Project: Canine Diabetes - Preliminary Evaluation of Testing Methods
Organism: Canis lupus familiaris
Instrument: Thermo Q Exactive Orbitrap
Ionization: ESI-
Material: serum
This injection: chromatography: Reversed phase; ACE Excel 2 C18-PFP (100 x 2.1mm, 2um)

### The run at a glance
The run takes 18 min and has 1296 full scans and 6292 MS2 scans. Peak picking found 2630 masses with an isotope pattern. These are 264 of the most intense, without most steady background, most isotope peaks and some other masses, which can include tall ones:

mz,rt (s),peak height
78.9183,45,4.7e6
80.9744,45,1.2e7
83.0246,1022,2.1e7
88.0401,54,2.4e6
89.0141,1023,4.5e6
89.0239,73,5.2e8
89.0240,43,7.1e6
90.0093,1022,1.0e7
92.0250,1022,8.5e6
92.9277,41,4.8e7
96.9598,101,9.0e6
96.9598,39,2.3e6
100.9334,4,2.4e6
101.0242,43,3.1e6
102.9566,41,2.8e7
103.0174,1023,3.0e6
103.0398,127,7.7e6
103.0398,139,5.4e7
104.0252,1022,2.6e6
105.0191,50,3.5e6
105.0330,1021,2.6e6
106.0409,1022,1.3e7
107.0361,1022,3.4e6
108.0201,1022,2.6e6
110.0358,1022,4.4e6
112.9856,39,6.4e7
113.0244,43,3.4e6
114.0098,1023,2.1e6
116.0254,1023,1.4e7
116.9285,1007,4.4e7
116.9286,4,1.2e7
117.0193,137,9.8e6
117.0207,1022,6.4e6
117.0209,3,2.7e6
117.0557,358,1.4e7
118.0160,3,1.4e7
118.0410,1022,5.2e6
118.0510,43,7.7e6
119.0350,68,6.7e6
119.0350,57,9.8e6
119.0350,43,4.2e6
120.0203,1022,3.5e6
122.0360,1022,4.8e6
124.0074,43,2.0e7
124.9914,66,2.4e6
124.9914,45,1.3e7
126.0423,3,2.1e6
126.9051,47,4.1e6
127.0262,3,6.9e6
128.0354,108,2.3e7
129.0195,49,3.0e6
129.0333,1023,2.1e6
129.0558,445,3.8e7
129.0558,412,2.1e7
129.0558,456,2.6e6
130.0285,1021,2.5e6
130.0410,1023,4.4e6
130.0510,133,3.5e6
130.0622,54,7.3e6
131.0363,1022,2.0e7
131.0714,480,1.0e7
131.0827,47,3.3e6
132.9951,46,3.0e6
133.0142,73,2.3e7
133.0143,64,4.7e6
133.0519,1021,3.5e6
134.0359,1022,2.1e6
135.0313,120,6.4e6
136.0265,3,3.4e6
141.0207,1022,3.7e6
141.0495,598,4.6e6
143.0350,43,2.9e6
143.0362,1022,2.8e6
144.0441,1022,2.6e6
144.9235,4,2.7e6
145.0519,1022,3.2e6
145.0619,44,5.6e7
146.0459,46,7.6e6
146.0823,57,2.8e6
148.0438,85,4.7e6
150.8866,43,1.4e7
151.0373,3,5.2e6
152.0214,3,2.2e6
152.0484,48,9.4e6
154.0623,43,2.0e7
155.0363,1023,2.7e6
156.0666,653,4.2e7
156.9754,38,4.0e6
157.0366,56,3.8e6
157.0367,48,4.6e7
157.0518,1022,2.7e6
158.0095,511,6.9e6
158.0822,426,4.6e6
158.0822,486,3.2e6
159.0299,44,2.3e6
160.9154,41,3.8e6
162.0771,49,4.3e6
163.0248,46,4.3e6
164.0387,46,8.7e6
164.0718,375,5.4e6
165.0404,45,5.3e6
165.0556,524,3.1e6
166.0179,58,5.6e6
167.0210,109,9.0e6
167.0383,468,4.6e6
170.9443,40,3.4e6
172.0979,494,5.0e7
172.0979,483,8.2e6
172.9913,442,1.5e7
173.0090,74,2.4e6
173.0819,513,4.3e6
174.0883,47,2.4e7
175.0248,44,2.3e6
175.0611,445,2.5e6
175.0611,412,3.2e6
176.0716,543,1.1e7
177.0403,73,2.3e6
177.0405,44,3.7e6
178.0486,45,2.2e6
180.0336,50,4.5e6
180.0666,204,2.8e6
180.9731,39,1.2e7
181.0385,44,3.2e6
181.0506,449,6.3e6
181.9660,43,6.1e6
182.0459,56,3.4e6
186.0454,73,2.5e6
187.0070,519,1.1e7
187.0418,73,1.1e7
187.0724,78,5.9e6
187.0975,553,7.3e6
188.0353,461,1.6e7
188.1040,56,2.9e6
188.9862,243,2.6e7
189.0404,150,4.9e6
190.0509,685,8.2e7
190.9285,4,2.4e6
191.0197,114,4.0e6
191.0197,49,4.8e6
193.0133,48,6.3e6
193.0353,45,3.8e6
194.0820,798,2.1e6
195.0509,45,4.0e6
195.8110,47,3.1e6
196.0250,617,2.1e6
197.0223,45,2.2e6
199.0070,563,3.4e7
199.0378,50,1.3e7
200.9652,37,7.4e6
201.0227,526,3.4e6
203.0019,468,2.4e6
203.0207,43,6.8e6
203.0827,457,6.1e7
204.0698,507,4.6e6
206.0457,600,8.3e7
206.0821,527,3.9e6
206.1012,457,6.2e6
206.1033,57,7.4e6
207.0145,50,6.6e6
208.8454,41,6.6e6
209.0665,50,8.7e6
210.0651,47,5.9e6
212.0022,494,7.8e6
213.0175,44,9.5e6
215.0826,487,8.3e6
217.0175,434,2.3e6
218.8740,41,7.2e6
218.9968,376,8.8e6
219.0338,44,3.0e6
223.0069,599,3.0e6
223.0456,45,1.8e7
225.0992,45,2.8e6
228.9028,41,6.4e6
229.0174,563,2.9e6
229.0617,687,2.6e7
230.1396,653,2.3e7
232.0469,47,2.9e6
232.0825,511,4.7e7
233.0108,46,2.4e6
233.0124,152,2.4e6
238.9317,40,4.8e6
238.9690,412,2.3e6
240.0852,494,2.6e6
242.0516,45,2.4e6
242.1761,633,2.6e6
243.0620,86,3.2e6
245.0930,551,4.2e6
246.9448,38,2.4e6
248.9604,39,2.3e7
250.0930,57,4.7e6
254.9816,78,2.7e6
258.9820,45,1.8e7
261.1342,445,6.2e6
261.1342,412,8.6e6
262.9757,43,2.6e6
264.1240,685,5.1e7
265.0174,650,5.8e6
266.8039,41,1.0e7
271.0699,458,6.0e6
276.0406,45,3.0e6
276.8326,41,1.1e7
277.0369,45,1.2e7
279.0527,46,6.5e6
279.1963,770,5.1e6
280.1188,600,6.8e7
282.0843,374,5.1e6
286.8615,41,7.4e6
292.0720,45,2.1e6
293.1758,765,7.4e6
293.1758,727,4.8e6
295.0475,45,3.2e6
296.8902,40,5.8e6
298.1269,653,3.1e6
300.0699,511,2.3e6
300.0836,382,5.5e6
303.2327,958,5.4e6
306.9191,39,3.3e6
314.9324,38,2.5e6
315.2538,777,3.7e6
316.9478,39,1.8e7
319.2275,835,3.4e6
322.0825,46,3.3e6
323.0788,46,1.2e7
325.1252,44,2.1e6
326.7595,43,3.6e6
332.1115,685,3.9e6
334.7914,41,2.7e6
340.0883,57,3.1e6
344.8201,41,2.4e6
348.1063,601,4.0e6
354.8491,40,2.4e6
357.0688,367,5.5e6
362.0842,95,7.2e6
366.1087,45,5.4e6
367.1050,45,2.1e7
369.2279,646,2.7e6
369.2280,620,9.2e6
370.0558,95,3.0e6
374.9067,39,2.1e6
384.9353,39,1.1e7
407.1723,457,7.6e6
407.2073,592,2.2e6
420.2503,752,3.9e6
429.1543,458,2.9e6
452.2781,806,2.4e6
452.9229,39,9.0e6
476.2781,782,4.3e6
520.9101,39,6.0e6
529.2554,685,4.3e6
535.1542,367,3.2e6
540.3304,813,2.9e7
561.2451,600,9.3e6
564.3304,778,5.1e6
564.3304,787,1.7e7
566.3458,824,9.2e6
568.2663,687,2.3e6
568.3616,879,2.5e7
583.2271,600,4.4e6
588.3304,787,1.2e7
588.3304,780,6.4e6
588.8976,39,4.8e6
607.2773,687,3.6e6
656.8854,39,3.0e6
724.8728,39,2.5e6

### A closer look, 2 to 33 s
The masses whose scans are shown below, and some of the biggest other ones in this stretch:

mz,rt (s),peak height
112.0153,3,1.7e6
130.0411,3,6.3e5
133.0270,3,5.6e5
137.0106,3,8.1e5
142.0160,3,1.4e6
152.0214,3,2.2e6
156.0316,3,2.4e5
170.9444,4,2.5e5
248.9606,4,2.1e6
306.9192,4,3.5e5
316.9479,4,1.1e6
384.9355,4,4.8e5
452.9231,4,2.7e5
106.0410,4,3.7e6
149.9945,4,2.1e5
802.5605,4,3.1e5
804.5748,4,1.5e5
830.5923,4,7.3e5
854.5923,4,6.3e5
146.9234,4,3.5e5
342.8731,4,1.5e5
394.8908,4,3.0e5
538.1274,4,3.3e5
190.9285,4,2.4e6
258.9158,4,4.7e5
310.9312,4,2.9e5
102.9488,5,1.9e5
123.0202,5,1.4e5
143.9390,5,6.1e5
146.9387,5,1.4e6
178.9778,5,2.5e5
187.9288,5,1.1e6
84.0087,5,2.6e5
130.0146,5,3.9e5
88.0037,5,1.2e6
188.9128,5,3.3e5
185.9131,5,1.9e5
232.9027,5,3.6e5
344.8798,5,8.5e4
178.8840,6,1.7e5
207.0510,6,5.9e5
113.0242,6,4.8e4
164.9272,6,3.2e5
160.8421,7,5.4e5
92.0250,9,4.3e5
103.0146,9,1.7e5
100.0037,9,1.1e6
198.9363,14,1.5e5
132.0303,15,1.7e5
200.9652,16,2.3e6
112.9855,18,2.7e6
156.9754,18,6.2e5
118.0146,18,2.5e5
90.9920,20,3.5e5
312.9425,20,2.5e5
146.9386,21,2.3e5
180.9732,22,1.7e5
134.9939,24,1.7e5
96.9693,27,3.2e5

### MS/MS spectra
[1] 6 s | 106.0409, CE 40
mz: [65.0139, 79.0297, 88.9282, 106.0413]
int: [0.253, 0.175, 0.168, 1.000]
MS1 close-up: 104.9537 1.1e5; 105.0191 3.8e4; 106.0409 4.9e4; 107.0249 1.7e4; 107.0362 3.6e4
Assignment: Tentative composition C5H4N3-. (p = 0.62).
Annotated peaks: 65.0139 C3HN2- | 79.0297 C4H3N2- | 106.0413 precursor

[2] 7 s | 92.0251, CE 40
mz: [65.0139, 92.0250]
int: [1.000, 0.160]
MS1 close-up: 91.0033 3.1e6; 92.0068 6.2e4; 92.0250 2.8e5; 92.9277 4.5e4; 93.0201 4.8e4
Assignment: Ion C4H2N3-, likely [M-H]- of C4H3N3; structure open. (p = 0.93). Class: Organonitrogen compounds. A better scan would help confirm this.
Annotated peaks: 65.0139 C3HN2- | 92.0250 precursor
Structure candidates for C4H3N3 [M-H]-, most likely first: 2-(aminomethylidene)propanedinitrile, N#CC(C#N)=CN, p=0.43 | 2-aminobut-2-enedinitrile, N#CC=C(N)C#N, p=0.04 | 1H-pyrazole-4-carbonitrile, N#Cc1cn[nH]c1, p=0.03 | not listed, p=0.50

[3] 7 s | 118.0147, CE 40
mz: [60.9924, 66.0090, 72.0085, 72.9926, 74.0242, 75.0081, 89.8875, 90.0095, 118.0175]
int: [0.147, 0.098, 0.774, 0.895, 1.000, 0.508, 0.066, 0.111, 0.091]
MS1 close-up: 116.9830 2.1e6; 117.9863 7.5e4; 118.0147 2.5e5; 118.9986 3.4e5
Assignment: Composition C3H4NO4-; not identified further. (p = 1.00).
Annotated peaks: 60.9924 CHO3- | 72.0085 C2H2NO2- | 72.9926 C2HO3- | 74.0242 C2H4NO2- | 75.0081 C2H3O3-

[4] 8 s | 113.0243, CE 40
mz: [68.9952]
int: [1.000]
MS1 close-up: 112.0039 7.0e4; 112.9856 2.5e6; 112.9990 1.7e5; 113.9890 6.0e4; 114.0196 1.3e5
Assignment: Ion C5H5O3-, likely [M-H]- of C5H6O3; structure open. Some main peaks are unassigned, so the spectrum may be mixed. The spectrum may be mixed.

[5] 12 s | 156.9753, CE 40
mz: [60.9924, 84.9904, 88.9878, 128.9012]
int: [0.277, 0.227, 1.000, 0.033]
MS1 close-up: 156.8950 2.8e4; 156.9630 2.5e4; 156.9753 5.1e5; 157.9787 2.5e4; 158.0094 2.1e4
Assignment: Probably not a sample metabolite as such: magnesium adduct ion, MgC5H2O3Na-. (p = 0.51)

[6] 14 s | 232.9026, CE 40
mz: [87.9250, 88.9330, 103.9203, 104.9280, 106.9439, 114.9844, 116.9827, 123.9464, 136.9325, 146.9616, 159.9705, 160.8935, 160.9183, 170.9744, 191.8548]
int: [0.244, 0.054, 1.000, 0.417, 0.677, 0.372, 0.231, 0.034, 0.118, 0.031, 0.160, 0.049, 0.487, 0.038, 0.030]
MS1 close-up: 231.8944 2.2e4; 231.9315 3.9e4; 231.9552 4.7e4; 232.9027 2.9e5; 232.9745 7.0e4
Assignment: Likely inorganic or metal-containing ion. (p = 0.80)

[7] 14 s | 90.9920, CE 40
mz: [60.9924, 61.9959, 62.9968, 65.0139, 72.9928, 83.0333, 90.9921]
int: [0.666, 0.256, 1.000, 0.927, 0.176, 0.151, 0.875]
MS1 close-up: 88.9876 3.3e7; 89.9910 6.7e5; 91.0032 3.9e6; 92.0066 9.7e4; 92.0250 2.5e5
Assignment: Neutral losses: CO to 62.9968. The spectrum may be mixed.

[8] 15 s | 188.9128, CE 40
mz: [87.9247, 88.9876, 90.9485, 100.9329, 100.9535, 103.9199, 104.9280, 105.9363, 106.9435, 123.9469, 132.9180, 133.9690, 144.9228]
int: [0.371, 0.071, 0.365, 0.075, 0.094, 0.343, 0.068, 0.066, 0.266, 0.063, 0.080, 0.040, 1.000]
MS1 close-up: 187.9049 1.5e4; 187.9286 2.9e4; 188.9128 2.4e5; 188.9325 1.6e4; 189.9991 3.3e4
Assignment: Likely inorganic or metal-containing ion. (p = 0.80)

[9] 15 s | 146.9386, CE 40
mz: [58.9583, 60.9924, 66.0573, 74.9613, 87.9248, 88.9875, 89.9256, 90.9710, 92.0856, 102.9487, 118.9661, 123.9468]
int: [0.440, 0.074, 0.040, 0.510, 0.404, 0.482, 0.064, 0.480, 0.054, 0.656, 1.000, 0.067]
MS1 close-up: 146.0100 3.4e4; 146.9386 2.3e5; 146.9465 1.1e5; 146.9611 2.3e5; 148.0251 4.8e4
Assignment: Likely inorganic or metal-containing ion. (p = 0.80) The spectrum may be mixed.

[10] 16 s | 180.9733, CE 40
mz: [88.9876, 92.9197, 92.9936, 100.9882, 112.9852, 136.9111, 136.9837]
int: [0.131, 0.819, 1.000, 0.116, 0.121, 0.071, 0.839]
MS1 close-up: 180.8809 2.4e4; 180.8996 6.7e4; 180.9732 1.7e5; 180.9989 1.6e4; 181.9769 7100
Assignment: Likely inorganic or metal-containing ion. (p = 0.80)

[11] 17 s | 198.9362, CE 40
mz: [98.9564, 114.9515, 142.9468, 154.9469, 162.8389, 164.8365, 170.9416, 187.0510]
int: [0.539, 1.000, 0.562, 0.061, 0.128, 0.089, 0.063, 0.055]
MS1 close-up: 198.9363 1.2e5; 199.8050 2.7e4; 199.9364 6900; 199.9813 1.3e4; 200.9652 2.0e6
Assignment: Likely inorganic or metal-containing ion. (p = 0.80)

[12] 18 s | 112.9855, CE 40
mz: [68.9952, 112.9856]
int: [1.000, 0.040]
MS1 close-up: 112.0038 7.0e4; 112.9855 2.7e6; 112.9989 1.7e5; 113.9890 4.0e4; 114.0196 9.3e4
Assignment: [M-H]- of C2HF3O2, probably Trifluoroacetic acid, O=C(O)C(F)(F)F. (p = 0.81). Class: Carboxylic acids and derivatives.
Annotated peaks: 68.9952 CF3- | 112.9856 precursor
Structure candidates for C2HF3O2 [M-H]-, most likely first: Trifluoroacetic acid, O=C(O)C(F)(F)F, p=0.81 | not listed, p=0.19

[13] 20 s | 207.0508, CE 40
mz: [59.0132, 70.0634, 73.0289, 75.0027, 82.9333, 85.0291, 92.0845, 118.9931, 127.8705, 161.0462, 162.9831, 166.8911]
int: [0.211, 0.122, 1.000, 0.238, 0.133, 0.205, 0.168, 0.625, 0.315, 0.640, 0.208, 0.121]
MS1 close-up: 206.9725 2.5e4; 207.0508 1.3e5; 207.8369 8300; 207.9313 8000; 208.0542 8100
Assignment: Composition C7H11O7-; not identified further. (p = 1.00).
Annotated peaks: 59.0132 C2H3O2- | 73.0289 C3H5O2- | 85.0291 C4H5O2- | 161.0462 C6H9O5-

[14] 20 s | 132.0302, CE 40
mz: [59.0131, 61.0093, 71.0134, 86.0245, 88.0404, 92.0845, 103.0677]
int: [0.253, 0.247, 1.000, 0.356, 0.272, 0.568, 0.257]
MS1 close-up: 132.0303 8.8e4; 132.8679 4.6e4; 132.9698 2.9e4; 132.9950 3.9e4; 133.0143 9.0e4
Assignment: Composition C4H6NO4-; not identified further. (p = 1.00).
Annotated peaks: 59.0131 C2H3O2- | 71.0134 C3H3O2- | 86.0245 C3H4NO2- | 88.0404 C3H6NO2-

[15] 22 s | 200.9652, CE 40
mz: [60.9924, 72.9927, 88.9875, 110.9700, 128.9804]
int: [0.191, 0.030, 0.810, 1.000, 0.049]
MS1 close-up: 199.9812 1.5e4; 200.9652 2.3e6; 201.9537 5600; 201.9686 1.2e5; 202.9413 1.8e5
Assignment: Likely inorganic or metal-containing ion. (p = 0.80)

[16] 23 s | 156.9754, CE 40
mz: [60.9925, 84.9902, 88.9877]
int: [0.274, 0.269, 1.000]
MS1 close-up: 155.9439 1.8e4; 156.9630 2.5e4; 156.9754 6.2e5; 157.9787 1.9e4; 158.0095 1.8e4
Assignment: Probably not a sample metabolite as such: magnesium adduct ion, MgC5H2O3Na-. (p = 0.51)

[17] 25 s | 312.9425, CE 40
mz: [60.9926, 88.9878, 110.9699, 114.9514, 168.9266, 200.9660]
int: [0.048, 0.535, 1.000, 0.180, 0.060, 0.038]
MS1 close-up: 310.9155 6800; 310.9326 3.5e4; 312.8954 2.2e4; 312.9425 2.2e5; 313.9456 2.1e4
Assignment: Likely inorganic or metal-containing ion. (p = 0.80)

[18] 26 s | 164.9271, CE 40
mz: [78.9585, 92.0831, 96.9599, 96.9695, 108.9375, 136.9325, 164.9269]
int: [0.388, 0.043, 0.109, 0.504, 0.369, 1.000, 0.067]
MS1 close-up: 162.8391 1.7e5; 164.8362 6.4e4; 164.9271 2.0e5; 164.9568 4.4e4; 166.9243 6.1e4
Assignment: Likely inorganic or metal-containing ion. (p = 0.80)

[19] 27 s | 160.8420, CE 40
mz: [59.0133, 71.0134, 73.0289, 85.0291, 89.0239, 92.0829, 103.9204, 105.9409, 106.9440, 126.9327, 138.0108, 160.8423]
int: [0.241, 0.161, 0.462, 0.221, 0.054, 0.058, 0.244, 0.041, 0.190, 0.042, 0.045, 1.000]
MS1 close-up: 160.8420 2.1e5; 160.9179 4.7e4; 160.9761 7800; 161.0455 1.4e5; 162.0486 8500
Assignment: Likely inorganic or metal-containing ion. A better scan would help confirm this. (p = 0.78)

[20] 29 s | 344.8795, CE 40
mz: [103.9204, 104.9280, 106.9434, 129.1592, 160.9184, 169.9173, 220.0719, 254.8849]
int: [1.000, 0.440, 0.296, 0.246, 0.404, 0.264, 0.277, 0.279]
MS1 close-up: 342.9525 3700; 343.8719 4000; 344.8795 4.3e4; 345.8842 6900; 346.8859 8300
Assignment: Likely inorganic or metal-containing ion. (p = 0.80)

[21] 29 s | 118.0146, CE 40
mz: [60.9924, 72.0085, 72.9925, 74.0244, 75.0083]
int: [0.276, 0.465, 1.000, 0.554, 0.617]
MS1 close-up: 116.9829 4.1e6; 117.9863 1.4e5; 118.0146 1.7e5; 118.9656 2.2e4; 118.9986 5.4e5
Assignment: Composition C3H4NO4-; not identified further. (p = 1.00).
Annotated peaks: 60.9924 CHO3- | 72.0085 C2H2NO2- | 72.9925 C2HO3- | 74.0244 C2H4NO2- | 75.0083 C2H3O3-

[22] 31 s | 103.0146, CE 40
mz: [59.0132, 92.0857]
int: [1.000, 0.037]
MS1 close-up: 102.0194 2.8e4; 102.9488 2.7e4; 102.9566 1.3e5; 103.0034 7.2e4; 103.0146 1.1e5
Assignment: Tentative composition C2H3N2O3-. Another ion of the same compound would help confirm this. The spectrum may be mixed.

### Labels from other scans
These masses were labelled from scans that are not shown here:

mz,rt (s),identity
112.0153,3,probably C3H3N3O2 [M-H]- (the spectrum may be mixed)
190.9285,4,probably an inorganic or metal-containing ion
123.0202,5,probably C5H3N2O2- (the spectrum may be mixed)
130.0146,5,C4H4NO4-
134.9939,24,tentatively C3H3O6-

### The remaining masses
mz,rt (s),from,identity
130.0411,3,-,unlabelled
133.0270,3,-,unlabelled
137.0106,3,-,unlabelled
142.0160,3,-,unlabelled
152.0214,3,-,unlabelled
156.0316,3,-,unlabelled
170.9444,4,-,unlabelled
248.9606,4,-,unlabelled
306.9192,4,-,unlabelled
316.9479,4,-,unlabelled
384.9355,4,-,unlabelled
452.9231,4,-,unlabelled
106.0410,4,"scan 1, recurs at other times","tentatively C5H4N3- (perhaps background, or a peak's tail)"
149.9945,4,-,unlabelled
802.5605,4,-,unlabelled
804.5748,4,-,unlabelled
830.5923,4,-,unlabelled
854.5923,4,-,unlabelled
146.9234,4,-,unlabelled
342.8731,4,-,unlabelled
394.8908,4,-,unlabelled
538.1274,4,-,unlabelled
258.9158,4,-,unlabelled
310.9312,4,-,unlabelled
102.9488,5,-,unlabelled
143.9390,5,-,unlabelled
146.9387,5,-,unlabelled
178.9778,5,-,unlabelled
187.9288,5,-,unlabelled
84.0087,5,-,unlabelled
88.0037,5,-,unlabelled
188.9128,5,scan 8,probably an inorganic or metal-containing ion
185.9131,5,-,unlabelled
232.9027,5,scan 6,probably an inorganic or metal-containing ion
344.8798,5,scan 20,probably an inorganic or metal-containing ion
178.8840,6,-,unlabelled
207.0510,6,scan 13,C7H11O7-
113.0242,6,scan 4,probably C5H6O3 [M-H]- (the spectrum may be mixed)
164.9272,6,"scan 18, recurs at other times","probably an inorganic or metal-containing ion (perhaps background, or a peak's tail)"
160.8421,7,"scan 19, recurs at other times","probably an inorganic or metal-containing ion (perhaps background, or a peak's tail)"
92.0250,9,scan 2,probably C4H3N3 [M-H]-
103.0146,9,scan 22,tentatively C2H3N2O3- (the spectrum may be mixed)
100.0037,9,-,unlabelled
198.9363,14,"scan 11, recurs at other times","probably an inorganic or metal-containing ion (perhaps background, or a peak's tail)"
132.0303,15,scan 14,C4H6NO4-
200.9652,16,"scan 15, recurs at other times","probably an inorganic or metal-containing ion (perhaps background, or a peak's tail)"
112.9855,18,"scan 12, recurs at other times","likely Trifluoroacetic acid, C2HF3O2 [M-H]-, usually a lab contaminant (perhaps background, or a peak's tail)"
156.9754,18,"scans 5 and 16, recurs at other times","probably a magnesium adduct ion (perhaps background, or a peak's tail)"
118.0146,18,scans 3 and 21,C3H4NO4-
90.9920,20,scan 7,unlabelled
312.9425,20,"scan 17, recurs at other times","probably an inorganic or metal-containing ion (perhaps background, or a peak's tail)"
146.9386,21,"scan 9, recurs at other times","probably an inorganic or metal-containing ion (perhaps background, or a peak's tail)"
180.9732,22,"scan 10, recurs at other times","probably an inorganic or metal-containing ion (perhaps background, or a peak's tail)"
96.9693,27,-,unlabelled